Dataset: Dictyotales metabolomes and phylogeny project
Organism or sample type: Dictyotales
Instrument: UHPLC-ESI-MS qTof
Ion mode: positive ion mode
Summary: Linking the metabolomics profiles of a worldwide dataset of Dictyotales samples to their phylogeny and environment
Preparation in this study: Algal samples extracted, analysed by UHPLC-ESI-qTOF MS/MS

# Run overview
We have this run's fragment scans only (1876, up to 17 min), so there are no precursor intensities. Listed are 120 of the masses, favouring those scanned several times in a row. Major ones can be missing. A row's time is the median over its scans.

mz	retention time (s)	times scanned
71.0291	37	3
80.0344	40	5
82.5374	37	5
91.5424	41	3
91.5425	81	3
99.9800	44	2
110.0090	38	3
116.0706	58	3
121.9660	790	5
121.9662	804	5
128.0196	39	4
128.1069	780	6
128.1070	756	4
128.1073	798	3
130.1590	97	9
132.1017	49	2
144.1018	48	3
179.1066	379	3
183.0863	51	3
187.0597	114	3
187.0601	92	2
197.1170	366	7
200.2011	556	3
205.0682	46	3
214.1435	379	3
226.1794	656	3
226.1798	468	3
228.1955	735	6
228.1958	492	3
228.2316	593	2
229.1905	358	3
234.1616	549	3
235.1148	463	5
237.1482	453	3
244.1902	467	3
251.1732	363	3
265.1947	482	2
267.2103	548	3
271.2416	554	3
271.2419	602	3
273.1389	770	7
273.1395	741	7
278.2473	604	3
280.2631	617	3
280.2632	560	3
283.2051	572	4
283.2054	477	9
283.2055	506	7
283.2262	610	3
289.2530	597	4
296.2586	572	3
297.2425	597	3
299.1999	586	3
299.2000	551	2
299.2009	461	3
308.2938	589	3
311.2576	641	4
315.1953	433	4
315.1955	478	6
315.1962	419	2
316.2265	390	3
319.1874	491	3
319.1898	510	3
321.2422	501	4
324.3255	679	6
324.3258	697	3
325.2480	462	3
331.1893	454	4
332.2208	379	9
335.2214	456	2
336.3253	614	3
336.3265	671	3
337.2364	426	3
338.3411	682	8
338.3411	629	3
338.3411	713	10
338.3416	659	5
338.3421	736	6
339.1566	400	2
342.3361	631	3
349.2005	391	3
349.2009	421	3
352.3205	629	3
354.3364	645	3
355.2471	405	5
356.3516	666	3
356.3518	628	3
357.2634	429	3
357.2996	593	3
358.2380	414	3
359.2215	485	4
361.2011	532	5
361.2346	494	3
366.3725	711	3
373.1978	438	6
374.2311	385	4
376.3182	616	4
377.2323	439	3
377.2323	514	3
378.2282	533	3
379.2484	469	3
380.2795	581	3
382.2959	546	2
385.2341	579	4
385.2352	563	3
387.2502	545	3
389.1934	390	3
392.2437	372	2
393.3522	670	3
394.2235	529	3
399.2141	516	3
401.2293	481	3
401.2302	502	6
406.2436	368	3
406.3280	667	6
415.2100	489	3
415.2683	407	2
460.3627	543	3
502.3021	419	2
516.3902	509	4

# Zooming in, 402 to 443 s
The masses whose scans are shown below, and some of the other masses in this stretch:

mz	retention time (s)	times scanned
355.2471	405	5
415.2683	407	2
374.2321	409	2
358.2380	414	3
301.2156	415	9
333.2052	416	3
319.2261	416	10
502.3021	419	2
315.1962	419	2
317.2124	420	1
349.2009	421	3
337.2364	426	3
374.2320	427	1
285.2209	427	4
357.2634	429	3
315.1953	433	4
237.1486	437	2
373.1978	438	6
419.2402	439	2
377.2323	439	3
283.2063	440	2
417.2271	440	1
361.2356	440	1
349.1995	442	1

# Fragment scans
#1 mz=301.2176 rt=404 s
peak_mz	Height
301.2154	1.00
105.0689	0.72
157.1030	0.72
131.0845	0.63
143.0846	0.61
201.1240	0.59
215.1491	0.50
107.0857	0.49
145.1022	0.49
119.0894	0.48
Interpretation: Composition C20H29O2+; not identified further. This scan alone may not settle the call.

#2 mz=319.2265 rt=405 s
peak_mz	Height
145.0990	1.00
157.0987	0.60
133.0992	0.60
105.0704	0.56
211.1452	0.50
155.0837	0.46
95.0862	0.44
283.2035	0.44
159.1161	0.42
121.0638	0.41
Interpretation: C20H31O3+; most likely C20H30O3 as [M+H]+. No structure assigned. Some main peaks are unassigned, so the spectrum may be mixed.

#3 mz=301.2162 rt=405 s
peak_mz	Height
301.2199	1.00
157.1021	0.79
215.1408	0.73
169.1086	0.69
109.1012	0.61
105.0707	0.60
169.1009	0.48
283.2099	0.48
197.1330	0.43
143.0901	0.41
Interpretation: Low-mass fragments fit 169.1009 C13H13+, 157.1021 C12H13+, 109.1012 C8H13+, 105.0707 C8H9+.

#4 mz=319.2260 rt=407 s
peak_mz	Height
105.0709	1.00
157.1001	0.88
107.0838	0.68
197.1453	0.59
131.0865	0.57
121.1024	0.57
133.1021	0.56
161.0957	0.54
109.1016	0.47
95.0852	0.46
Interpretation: Composition C20H31O3+; not identified further.

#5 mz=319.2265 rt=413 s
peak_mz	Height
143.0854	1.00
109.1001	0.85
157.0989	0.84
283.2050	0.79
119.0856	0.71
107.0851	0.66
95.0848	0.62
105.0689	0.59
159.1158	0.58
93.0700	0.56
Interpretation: C20H31O3+; most likely C20H30O3 as [M+H]+. No structure assigned.

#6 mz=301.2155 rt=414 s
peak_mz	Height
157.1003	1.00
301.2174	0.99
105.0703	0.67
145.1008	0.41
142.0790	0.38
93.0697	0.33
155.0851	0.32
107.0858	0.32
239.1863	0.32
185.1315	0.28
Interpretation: Composition C20H29O2+; not identified further. (p = 0.99).
Assigned peaks:
m/z 301.2174 precursor
m/z 185.1315 C14H17+ loss of C6H12O2
m/z 157.1003 C12H13+ loss of C8H16O2
m/z 155.0851 C12H11+ loss of C8H18O2
m/z 145.1008 C11H13+ loss of C9H16O2
m/z 107.0858 C8H11+ loss of C12H18O2
m/z 105.0703 C8H9+ loss of C12H20O2
m/z 93.0697 C7H9+

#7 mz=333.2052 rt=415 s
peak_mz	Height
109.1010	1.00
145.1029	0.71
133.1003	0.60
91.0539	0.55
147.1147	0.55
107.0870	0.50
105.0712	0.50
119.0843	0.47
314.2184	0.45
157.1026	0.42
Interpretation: Composition C20H29O4+; not identified further.

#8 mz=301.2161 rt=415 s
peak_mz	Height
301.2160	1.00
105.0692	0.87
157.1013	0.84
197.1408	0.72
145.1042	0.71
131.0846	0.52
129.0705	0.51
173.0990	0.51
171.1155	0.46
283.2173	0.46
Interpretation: Composition C20H29O2+; not identified further.

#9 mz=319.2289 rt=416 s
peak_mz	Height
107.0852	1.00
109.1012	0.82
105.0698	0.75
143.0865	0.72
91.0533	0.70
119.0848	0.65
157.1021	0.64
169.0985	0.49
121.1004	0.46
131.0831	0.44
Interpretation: Ranked ion formulas (unconfirmed): C17H35O3S+, score 0.14. Low-mass fragments fit 119.0848 C9H11+, 109.1012 C8H13+, 107.0852 C8H11+, 105.0698 C8H9+, 91.0533 C7H7+. Commonly read as 91.0533 (benzyl or tropylium), though other structures fit.

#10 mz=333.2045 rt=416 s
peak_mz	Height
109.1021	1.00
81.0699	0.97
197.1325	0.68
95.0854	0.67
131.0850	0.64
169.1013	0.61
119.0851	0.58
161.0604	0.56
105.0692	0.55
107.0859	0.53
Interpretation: C20H29O4+; most likely C20H28O4 as [M+H]+. No structure assigned. (p = 0.93).
Assigned peaks:
m/z 197.1325 C15H17+ loss of C5H12O4
m/z 169.1013 C13H13+ loss of C7H16O4
m/z 161.0604 C10H9O2+ loss of C10H20O2
m/z 131.0850 C10H11+
m/z 119.0851 C9H11+
m/z 109.1021 C8H13+
m/z 107.0859 C8H11+
m/z 105.0692 C8H9+
m/z 95.0854 C7H11+
m/z 81.0699 C6H9+

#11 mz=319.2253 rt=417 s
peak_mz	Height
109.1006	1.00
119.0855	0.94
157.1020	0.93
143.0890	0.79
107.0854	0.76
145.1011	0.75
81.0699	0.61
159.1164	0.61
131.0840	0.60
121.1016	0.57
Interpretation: C20H31O3+; most likely C20H30O3 as [M+H]+. No structure assigned.

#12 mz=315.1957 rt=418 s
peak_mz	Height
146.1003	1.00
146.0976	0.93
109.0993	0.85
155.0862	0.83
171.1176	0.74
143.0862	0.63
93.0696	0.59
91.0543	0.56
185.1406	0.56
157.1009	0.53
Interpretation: Composition C20H27O3+; not identified further.

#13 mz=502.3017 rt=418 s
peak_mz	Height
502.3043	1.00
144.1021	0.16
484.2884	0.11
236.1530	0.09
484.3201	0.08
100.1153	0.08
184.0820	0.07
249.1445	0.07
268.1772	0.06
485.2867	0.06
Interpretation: Low-mass fragments fit 144.1021 C7H14NO2+.

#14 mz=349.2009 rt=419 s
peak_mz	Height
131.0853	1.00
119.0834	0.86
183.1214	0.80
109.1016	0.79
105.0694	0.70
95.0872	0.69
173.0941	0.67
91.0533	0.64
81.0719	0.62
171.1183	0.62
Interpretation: C20H29O5+; most likely C20H28O5 as [M+H]+. No structure assigned. Some main peaks are unassigned, so the spectrum may be mixed.

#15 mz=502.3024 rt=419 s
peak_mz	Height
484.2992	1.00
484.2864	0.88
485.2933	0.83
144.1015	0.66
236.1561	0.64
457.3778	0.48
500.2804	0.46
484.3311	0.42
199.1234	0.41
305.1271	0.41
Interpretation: Not annotated.

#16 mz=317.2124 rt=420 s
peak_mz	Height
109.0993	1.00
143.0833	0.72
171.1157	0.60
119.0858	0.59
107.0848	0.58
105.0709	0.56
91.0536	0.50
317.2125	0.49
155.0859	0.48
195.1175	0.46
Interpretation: Low-mass fragments fit 155.0859 C12H11+, 119.0858 C9H11+, 107.0848 C8H11+, 91.0536 C7H7+. Commonly read as 91.0536 (benzyl or tropylium), though other structures fit.

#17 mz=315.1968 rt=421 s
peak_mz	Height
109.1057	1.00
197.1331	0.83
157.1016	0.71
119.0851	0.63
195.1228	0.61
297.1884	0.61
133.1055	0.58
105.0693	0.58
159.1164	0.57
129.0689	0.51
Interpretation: Ion formula probably C20H27O3+. This scan alone may not settle the call.

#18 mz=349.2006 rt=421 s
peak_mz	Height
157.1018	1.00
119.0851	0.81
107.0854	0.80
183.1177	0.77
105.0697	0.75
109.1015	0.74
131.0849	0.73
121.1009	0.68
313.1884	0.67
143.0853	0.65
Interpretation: C20H29O5+; most likely C20H28O5 as [M+H]+. No structure assigned.

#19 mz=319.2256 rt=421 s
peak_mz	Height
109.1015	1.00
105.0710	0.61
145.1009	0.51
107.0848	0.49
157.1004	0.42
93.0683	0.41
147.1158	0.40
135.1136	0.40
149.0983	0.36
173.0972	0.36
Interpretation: Composition C20H31O3+; not identified further.

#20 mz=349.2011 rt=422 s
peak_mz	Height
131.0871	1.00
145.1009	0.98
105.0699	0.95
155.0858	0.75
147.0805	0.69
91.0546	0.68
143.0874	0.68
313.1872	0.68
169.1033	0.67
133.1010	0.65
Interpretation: C20H29O5+; most likely C20H28O5 as [M+H]+. No structure assigned. (p = 0.75).
Assigned peaks:
m/z 155.0858 C12H11+ loss of C8H18O5
m/z 147.0805 C10H11O+
m/z 145.1009 C11H13+
m/z 133.1010 C10H13+
m/z 105.0699 C8H9+
m/z 91.0546 C7H7+

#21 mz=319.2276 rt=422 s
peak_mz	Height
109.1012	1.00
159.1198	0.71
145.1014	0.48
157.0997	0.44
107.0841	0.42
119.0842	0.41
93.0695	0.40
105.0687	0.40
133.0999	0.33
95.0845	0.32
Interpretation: Composition C20H31O3+; not identified further.

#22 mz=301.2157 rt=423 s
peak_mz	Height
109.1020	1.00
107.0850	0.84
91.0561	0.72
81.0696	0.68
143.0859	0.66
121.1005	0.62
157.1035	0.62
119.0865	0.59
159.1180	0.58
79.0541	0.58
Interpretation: Composition C20H29O2+; not identified further.

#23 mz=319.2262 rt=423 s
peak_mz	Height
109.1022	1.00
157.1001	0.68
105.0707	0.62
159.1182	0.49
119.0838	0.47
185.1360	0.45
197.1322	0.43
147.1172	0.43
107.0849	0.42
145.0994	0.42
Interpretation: Composition C20H31O3+; not identified further. (p = 1.00).
Assigned peaks:
m/z 147.1172 C11H15+ loss of C9H16O3
m/z 107.0849 C8H11+
m/z 105.0707 C8H9+

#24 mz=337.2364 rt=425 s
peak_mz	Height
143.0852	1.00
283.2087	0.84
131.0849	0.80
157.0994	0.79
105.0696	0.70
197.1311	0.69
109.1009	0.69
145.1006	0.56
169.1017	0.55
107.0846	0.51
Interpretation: Composition C20H33O4+; not identified further. This ion alone may not settle the call. (p = 0.97).
Assigned peaks:
m/z 169.1017 C13H13+
m/z 145.1006 C11H13+ loss of C9H20O4
m/z 143.0852 C11H11+
m/z 131.0849 C10H11+
m/z 109.1009 C8H13+
m/z 107.0846 C8H11+
m/z 105.0696 C8H9+

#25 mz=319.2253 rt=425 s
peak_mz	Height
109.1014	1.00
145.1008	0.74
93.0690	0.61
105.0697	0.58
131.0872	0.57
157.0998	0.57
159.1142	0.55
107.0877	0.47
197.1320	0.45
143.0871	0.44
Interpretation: Composition C20H31O3+; not identified further.

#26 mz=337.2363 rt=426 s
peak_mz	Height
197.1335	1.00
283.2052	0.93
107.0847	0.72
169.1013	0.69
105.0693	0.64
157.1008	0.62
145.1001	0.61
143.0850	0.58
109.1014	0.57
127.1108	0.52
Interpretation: C20H33O4+; most likely C20H32O4 as [M+H]+. No structure assigned. (p = 0.80).
Assigned peaks:
m/z 283.2052 C20H27O+ loss of 3 H2O
m/z 169.1013 C13H13+
m/z 157.1008 C12H13+
m/z 143.0850 C11H11+
m/z 127.1108 C8H15O+
m/z 109.1014 C8H13+
m/z 107.0847 C8H11+
m/z 105.0693 C8H9+

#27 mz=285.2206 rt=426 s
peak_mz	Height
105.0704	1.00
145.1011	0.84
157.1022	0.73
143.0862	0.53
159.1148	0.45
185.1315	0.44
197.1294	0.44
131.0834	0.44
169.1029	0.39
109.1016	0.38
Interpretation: Composition C20H29O+; not identified further.

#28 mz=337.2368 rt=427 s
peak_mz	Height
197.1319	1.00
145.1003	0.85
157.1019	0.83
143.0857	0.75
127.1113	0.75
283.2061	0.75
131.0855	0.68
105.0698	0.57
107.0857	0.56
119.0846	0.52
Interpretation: C20H33O4+; most likely C20H32O4 as [M+H]+. No structure assigned. (p = 0.80).
Assigned peaks:
m/z 283.2061 C20H27O+ loss of 3 H2O
m/z 157.1019 C12H13+
m/z 145.1003 C11H13+ loss of C9H20O4
m/z 143.0857 C11H11+
m/z 131.0855 C10H11+
m/z 127.1113 C8H15O+
m/z 119.0846 C9H11+
m/z 107.0857 C8H11+
m/z 105.0698 C8H9+

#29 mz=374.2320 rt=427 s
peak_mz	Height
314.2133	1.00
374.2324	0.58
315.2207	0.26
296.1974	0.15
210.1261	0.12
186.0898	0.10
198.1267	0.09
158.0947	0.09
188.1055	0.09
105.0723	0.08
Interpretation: Ion formula probably C22H32NO4+.

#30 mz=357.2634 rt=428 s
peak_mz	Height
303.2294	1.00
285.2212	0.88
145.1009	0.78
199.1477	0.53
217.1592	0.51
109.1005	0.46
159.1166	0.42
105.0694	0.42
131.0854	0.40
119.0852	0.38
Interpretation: C20H37O5+; most likely C20H36O5 as [M+H]+. No structure assigned. (p = 0.96).
Assigned peaks:
m/z 285.2212 C20H29O+
m/z 159.1166 C12H15+
m/z 145.1009 C11H13+
m/z 131.0854 C10H11+
m/z 119.0852 C9H11+
m/z 109.1005 C8H13+
m/z 105.0694 C8H9+

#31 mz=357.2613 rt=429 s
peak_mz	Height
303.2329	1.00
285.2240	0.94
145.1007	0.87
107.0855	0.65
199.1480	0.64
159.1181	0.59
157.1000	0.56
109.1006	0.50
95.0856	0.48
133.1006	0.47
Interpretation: C20H37O5+; most likely C20H36O5 as [M+H]+. No structure assigned. (p = 0.98).
Assigned peaks:
m/z 303.2329 C20H31O2+ loss of 3 H2O
m/z 145.1007 C11H13+
m/z 133.1006 C10H13+
m/z 109.1006 C8H13+
m/z 107.0855 C8H11+
m/z 95.0856 C7H11+

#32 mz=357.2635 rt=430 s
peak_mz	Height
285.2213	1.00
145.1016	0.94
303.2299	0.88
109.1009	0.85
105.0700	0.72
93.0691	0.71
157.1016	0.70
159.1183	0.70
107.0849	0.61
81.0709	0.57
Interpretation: C20H37O5+; most likely C20H36O5 as [M+H]+. No structure assigned.

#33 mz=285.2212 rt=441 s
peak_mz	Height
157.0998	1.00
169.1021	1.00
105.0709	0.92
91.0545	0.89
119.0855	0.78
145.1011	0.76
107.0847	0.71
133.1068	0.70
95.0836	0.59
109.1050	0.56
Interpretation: Composition C20H29O+; not identified further.

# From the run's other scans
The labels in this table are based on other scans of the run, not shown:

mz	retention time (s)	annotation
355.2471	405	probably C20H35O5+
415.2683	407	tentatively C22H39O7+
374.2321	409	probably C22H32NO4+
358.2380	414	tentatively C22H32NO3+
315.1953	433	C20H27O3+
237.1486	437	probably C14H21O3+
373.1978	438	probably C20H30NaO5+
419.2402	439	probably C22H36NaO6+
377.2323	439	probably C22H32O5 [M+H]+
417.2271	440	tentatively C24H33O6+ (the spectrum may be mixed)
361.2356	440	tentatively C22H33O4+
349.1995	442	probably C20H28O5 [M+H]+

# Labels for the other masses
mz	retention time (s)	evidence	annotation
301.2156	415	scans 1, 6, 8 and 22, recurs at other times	probably C20H29O2+ (perhaps background, or a peak's tail)
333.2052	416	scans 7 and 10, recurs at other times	probably C20H28O4 [M+H]+ (perhaps background, or a peak's tail)
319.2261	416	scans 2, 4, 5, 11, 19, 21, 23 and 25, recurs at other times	probably C20H30O3 [M+H]+ (the spectrum may be mixed) (perhaps background, or a peak's tail)
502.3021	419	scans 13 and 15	unknown
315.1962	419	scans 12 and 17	probably C20H27O3+
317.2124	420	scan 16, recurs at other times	unknown (perhaps background, or a peak's tail)
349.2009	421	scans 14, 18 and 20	probably C20H28O5 [M+H]+ (the spectrum may be mixed)
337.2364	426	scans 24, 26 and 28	probably C20H32O4 [M+H]+
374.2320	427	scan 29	tentatively C22H32NO4+
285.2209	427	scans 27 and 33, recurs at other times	probably C20H29O+ (perhaps background, or a peak's tail)
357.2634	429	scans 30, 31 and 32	probably C20H36O5 [M+H]+
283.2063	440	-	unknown